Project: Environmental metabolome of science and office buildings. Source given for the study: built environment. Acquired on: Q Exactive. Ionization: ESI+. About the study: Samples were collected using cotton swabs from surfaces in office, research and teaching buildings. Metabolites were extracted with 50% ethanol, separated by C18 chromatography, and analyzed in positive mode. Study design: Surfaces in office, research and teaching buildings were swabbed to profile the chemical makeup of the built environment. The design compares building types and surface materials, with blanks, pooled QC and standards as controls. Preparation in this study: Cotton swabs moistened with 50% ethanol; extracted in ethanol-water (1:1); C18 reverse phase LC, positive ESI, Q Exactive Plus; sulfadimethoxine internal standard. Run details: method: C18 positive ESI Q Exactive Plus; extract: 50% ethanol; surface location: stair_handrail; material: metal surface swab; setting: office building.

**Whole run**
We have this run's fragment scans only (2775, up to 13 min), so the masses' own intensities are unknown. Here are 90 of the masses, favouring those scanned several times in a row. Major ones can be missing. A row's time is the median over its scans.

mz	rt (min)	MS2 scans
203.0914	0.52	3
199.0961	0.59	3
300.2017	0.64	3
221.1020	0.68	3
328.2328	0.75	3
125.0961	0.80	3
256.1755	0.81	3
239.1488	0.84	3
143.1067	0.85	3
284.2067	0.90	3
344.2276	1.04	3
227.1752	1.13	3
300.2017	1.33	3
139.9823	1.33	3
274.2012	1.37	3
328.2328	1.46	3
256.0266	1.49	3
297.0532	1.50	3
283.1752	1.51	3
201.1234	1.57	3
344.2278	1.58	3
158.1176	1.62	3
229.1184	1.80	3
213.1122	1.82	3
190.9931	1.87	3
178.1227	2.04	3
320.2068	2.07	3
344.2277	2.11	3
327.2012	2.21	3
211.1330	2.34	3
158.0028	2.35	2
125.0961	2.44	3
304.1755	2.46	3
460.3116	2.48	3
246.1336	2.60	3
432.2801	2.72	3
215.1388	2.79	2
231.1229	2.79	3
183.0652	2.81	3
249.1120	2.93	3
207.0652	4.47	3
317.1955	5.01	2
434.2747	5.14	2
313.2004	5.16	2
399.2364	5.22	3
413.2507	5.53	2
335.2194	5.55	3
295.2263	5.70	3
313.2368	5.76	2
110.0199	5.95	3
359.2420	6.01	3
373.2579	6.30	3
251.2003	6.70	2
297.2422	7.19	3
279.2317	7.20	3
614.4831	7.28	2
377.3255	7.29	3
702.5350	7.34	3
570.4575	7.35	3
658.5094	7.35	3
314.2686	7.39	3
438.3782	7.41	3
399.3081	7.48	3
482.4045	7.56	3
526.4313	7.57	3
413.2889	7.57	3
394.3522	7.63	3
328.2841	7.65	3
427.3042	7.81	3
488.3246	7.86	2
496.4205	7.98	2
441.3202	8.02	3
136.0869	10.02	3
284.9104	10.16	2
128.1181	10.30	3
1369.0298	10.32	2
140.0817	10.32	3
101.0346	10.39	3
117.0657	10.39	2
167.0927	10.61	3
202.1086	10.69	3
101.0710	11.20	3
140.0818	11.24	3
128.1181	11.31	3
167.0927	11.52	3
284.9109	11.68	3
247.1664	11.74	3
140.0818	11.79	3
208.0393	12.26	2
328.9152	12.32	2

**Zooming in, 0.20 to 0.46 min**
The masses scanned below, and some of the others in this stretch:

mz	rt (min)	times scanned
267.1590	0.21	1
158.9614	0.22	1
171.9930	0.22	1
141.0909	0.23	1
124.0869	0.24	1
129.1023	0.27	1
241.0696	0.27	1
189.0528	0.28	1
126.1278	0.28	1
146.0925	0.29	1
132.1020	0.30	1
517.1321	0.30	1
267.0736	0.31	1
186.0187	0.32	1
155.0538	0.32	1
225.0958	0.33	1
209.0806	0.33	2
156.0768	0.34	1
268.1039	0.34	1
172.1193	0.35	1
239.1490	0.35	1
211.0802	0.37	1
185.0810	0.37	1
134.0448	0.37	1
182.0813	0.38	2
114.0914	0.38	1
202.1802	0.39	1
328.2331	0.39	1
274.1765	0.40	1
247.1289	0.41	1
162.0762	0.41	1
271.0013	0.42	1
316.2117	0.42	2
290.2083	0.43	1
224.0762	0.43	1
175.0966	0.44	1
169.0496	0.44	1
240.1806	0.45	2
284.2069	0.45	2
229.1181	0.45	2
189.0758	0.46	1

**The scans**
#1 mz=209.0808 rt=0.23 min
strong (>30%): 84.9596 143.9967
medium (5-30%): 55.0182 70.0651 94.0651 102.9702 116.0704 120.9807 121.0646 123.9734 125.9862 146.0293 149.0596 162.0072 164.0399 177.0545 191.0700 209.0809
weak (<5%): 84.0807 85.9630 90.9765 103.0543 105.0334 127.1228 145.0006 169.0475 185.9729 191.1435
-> Precursor loses CH4O to 177.0545. By mass alone: 121.0646 C8H9O+, 116.0704 C5H10NO2+, 70.0651 C4H8N+, 55.0182 C3H3O+. Commonly read as 70.0651 (proline immonium), though other structures fit.

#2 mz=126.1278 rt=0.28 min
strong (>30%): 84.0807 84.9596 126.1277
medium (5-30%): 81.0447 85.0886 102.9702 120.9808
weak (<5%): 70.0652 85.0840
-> The ion is C8H16N+.
Structure candidates, most likely first:
  0.22 dimethyl-bis(prop-2-enyl)azanium, C=CC[N+](C)(C)CC=C as [M]+
  0.09 1-methyl-1-prop-2-enylpyrrolidin-1-ium, C=CC[N+]1(C)CCCC1 as [M]+
  0.04 1-prop-2-enylpiperidine, C=CCN1CCCCC1 as [M+H]+
  0.65 not listed
Peak formulas, by exact mass:
  m/z 126.1277 precursor
  m/z 84.0807 C5H10N+ loss of C3H6
  m/z 70.0652 C4H8N+ loss of C4H8

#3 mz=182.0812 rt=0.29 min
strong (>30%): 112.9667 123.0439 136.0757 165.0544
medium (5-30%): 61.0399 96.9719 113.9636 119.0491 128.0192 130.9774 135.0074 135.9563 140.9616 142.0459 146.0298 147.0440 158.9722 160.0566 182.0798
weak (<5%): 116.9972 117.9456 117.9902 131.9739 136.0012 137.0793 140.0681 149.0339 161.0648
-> Likely formula C9H11NO3 ([M+H]+, ion C9H12NO3+).
Structure candidates for C9H11NO3 [M+H]+, most likely first:
  0.26 Tyrosine, NC(Cc1ccc(O)cc1)C(=O)O
  0.08 o-Tyrosine, NC(Cc1ccccc1O)C(=O)O
  0.04 2-[(2-hydroxyphenyl)methylamino]acetic acid, O=C(O)CNCc1ccccc1O
  0.62 not listed
Peak formulas, by exact mass:
  m/z 182.0798 precursor
  m/z 165.0544 C9H9O3+ loss of NH3
  m/z 147.0440 C9H7O2+ loss of H2O + NH3
  m/z 136.0757 C8H10NO+ loss of CH2O2
  m/z 123.0439 C7H7O2+ loss of C2H5NO
  m/z 119.0491 C8H7O+ loss of CH5NO2

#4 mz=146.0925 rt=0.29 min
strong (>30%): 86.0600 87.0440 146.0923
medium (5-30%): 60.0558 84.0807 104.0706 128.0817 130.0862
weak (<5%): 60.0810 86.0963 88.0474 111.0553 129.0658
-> Likely formula C5H11N3O2 ([M+H]+, ion C5H12N3O2+).
Structure candidates for C5H11N3O2 [M+H]+, most likely first:
  0.46 4-guanidinobutanoic acid, NC(N)=NCCCC(=O)O
  0.17 4-(hydrazinylmethylideneamino)butanoic acid, NN=CNCCCC(=O)O
  0.37 not listed
Peak formulas, by exact mass:
  m/z 146.0923 precursor
  m/z 129.0658 C5H9N2O2+ loss of NH3
  m/z 128.0817 C5H10N3O+ loss of H2O
  m/z 111.0553 C5H7N2O+ loss of H2O + NH3
  m/z 104.0706 C4H10NO2+ loss of CH2N2
  m/z 87.0440 C4H7O2+ loss of CH5N3
  m/z 86.0600 C4H8NO+ loss of CH4N2O

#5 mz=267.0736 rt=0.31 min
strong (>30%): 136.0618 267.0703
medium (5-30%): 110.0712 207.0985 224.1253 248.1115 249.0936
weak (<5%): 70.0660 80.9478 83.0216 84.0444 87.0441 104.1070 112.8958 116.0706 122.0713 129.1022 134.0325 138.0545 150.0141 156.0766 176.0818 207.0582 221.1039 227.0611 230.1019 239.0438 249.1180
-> Ion formula probably C10H16KN2O4+. Another ion of the same compound would help confirm this.

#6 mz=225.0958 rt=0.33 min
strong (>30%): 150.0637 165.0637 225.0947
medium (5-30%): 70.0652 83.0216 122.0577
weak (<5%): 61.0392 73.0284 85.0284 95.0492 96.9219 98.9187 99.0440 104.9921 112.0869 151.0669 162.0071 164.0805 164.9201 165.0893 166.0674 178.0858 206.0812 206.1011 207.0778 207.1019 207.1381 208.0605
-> Ion formula probably C7H14N4NaO3+.
Peak formulas, by exact mass:
  m/z 225.0947 precursor
  m/z 165.0637 C6H10N2NaO2+ loss of CH4N2O
  m/z 150.0637 C5H9N3NaO+ loss of C2H5NO2
  m/z 122.0577 C5H9NNaO+
  m/z 99.0440 C5H7O2+
  m/z 70.0652 C4H8N+

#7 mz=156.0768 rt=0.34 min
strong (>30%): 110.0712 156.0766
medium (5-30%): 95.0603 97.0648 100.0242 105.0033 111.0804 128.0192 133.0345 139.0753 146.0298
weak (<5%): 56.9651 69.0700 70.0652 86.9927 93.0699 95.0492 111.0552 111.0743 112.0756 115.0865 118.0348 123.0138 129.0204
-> Tentatively histidine, NC(Cc1c[nH]cn1)C(=O)O (C6H9N3O2, [M+H]+). A better scan would help confirm this.
Structure candidates for C6H9N3O2 [M+H]+, most likely first:
  0.58 histidine, NC(Cc1c[nH]cn1)C(=O)O
  0.42 not listed
Peak formulas, by exact mass:
  m/z 156.0766 precursor
  m/z 110.0712 C5H8N3+ loss of CH2O2
  m/z 95.0603 C5H7N2+ loss of CH3NO2

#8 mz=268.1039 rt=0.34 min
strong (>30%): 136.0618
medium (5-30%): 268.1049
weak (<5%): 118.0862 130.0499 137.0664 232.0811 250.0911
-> Likely Adenosine, Nc1ncnc2c1ncn2C1OC(CO)C(O)C1O (C10H13N5O4, [M+H]+).
Structure candidates for C10H13N5O4 [M+H]+, most likely first:
  0.80 Adenosine, Nc1ncnc2c1ncn2C1OC(CO)C(O)C1O
  0.20 not listed
Peak formulas, by exact mass:
  m/z 268.1049 precursor
  m/z 136.0618 C5H6N5+ protonated adenine

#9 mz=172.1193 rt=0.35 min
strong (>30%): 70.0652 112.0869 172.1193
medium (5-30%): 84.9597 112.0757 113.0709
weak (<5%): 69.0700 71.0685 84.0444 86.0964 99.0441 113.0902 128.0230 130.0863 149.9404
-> Likely formula C6H13N5O ([M+H]+, ion C6H14N5O+).
Peak formulas, by exact mass:
  m/z 172.1193 precursor
  m/z 113.0709 C5H9N2O+ loss of CH5N3
  m/z 112.0869 C5H10N3+ loss of CH4N2O
  m/z 70.0652 C4H8N+

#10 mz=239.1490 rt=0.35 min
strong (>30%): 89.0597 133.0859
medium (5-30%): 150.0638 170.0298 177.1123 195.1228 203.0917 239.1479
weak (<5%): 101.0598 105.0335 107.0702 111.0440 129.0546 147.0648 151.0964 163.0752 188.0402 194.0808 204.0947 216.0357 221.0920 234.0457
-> Likely pentaethylene glycol, OCCOCCOCCOCCOCCO (C10H22O6, [M+H]+). Likely class: Organooxygen compounds.
Structure candidates for C10H22O6 [M+H]+, most likely first:
  0.86 pentaethylene glycol, OCCOCCOCCOCCOCCO
  0.14 not listed
Peak formulas, by exact mass:
  m/z 239.1479 precursor
  m/z 195.1228 C8H19O5+ loss of C2H4O
  m/z 177.1123 C8H17O4+ (*CCOCCOCCOCCO)
  m/z 151.0964 C6H15O4+ (*OCCOCCOCCO)
  m/z 133.0859 C6H13O3+ (*CCOCCOCCO)
  m/z 107.0702 C4H11O3+ (*OCCOCCO)
  m/z 89.0597 C4H9O2+ (*CCOCCO)

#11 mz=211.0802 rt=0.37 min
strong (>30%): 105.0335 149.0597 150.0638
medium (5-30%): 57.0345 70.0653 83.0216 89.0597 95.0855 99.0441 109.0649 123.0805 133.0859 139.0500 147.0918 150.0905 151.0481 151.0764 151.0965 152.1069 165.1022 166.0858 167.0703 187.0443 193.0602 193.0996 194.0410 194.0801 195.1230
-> By mass alone: 151.0965 C6H15O4+, 133.0859 C6H13O3+, 123.0805 C8H11O+, 109.0649 C7H9O+, 99.0441 C5H7O2+, 95.0855 C7H11+, 89.0597 C4H9O2+. Commonly read as 89.0597 (polyethylene glycol unit), though other structures fit.

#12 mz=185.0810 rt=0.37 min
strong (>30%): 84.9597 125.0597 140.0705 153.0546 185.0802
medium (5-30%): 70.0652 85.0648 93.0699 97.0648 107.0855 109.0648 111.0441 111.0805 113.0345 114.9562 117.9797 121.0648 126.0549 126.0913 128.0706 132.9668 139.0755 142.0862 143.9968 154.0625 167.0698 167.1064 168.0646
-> Precursor loses CH4O to 153.0546, CH2O2 to 139.0755, C2H4O2 to 125.0597, C2H2O3 to 111.0805. By mass alone: 153.0546 C8H9O3+, 140.0705 C7H10NO2+, 139.0755 C8H11O2+, 128.0706 C6H10NO2+, 126.0549 C6H8NO2+, 125.0597 C7H9O2+, 121.0648 C8H9O+, 113.0345 C4H5N2O2+, 111.0805 C7H11O+, 111.0441 C6H7O2+, 109.0648 C7H9O+, 107.0855 C8H11+, 97.0648 C6H9O+, 93.0699 C7H9+, 85.0648 C5H9O+.

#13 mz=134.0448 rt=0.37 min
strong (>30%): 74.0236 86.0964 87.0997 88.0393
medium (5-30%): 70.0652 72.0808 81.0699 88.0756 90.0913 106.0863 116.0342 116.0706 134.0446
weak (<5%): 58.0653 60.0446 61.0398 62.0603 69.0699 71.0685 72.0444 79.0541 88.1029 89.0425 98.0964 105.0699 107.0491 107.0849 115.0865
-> Tentatively Aspartic acid, NC(CC(=O)O)C(=O)O or a related isomer (C4H7NO4, [M+H]+).

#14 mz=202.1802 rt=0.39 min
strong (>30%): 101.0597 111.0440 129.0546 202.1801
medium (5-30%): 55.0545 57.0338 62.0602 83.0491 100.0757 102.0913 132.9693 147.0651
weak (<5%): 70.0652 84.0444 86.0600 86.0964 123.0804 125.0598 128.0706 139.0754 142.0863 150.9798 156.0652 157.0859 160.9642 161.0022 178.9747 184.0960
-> The ion is C11H24NO2+.
Peak formulas, by exact mass:
  m/z 202.1801 precursor
  m/z 102.0913 C5H12NO+
  m/z 101.0597 C5H9O2+
  m/z 100.0757 C5H10NO+
  m/z 86.0964 C5H12N+
  m/z 86.0600 C4H8NO+
  m/z 84.0444 C4H6NO+
  m/z 83.0491 C5H7O+
  m/z 70.0652 C4H8N+
  m/z 62.0602 C2H8NO+
  m/z 57.0338 C3H5O+
  m/z 55.0545 C4H7+

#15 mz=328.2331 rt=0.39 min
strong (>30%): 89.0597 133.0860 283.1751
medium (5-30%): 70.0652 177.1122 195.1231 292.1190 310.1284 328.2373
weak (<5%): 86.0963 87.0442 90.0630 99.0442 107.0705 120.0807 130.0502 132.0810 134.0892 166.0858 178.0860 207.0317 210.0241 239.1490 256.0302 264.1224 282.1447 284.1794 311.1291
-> Tentatively CCOCCOCCOCCOCCOCCOCCO (C14H30O7, [M+NH4]+). Likely class: Organooxygen compounds.
Structure candidates for C14H30O7 [M+NH4]+, most likely first:
  0.59 CCOCCOCCOCCOCCOCCOCCO
  0.41 not listed
Peak formulas, by exact mass:
  m/z 283.1751 C12H27O7+ loss of C2H7N
  m/z 239.1490 C10H23O6+ loss of C4H11NO
  m/z 195.1231 C8H19O5+
  m/z 177.1122 C8H17O4+
  m/z 166.0858 C9H12NO2+
  m/z 133.0860 C6H13O3+
  m/z 89.0597 C4H9O2+

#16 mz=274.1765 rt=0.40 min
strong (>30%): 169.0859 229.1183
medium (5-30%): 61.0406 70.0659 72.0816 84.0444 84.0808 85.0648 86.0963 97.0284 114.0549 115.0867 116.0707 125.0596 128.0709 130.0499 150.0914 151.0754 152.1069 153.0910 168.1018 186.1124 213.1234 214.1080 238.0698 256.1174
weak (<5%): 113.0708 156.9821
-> Precursor loses C2H7N to 229.1183. By mass alone: 152.1069 C9H14NO+, 151.0754 C9H11O2+, 150.0914 C9H12NO+, 130.0499 C5H8NO3+, 128.0709 C6H10NO2+, 125.0596 C7H9O2+, 116.0707 C5H10NO2+, 115.0867 C5H11N2O+, 114.0549 C5H8NO2+, 97.0284 C5H5O2+, 86.0963 C5H12N+, 85.0648 C5H9O+, 84.0808 C5H10N+, 84.0444 C4H6NO+.

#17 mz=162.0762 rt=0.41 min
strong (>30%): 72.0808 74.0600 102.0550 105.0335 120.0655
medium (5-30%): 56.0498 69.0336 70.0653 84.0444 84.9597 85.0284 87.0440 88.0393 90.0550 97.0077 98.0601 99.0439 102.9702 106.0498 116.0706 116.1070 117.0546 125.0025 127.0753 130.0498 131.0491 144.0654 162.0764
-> Likely formula C6H11NO4 ([M+H]+, ion C6H12NO4+).
Peak formulas, by exact mass:
  m/z 162.0764 precursor
  m/z 144.0654 C6H10NO3+ loss of H2O
  m/z 130.0498 C5H8NO3+ loss of CH4O
  m/z 120.0655 C4H10NO3+ loss of C2H2O
  m/z 117.0546 C5H9O3+ loss of CH3NO
  m/z 116.0706 C5H10NO2+ loss of CH2O2
  m/z 106.0498 C3H8NO3+ loss of C3H4O
  m/z 102.0550 C4H8NO2+ loss of C2H4O2
  m/z 99.0439 C5H7O2+ loss of CH5NO2
  m/z 98.0601 C5H8NO+ loss of CH2O2 + H2O
  m/z 90.0550 C3H8NO2+ loss of C3H4O2
  m/z 88.0393 C3H6NO2+ loss of C3H6O2
  m/z 87.0440 C4H7O2+ loss of C2H5NO2
  m/z 85.0284 C4H5O2+ loss of C2H7NO2
  m/z 84.0444 C4H6NO+ loss of C2H6O3
  m/z 74.0600 C3H8NO+ loss of C3H4O3
  m/z 72.0808 C4H10N+ loss of C2H2O4
  m/z 70.0653 C4H8N+ loss of C2H4O4
  m/z 69.0336 C4H5O+ loss of C2H7NO3
  m/z 56.0498 C3H6N+

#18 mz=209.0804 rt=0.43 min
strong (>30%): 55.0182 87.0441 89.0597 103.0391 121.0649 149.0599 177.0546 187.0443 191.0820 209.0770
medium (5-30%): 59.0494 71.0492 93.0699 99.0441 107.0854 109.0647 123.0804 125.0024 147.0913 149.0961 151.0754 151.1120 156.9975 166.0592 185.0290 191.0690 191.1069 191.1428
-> Precursor loses H2O to 191.0690, CH4O to 177.0546, C2H4O2 to 149.0599, C3H2O3 to 123.0804. By mass alone: 151.0754 C9H11O2+, 149.0961 C10H13O+, 123.0804 C8H11O+, 121.0649 C8H9O+, 109.0647 C7H9O+, 107.0854 C8H11+, 103.0391 C4H7O3+, 99.0441 C5H7O2+, 93.0699 C7H9+, 89.0597 C4H9O2+, 87.0441 C4H7O2+, 71.0492 C4H7O+, 59.0494 C3H7O+, 55.0182 C3H3O+. Commonly read as 89.0597 (polyethylene glycol unit), though other structures fit.

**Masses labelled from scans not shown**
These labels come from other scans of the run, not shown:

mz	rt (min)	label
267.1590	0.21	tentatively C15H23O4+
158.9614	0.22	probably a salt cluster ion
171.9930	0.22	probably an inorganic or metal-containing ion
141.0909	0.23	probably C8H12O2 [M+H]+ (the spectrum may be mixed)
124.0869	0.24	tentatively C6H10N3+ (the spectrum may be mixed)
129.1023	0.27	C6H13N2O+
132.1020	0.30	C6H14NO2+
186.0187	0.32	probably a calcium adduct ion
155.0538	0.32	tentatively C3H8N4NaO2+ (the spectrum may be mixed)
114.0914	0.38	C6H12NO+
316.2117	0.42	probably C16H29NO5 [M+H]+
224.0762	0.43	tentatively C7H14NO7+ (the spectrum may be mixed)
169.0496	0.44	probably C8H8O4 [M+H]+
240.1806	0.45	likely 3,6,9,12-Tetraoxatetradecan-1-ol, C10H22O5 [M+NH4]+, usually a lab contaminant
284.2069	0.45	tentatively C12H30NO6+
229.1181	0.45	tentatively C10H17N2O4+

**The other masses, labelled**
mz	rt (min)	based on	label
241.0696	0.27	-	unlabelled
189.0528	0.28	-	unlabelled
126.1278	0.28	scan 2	C8H16N+
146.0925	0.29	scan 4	probably C5H11N3O2 [M+H]+
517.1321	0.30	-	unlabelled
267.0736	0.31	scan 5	tentatively C10H16KN2O4+
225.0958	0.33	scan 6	tentatively C7H14N4NaO3+
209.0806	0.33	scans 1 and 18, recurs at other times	unlabelled (perhaps background, or a peak's tail)
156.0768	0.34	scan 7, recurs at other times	tentatively histidine, C6H9N3O2 [M+H]+ (perhaps background, or a peak's tail)
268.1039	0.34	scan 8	likely Adenosine, C10H13N5O4 [M+H]+
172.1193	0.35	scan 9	probably C6H13N5O [M+H]+
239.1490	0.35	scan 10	likely pentaethylene glycol, C10H22O6 [M+H]+, usually a lab contaminant
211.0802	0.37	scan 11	unlabelled
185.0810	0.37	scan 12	unlabelled
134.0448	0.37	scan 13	tentatively Aspartic acid or an isomer, C4H7NO4 [M+H]+
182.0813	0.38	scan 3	probably C9H11NO3 [M+H]+
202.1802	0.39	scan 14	C11H24NO2+
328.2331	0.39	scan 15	tentatively CCOCCOCCOCCOCCOCCOCCO, C14H30O7 [M+NH4]+, usually a lab contaminant
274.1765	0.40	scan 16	unlabelled
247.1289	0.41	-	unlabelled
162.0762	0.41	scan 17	probably C6H11NO4 [M+H]+
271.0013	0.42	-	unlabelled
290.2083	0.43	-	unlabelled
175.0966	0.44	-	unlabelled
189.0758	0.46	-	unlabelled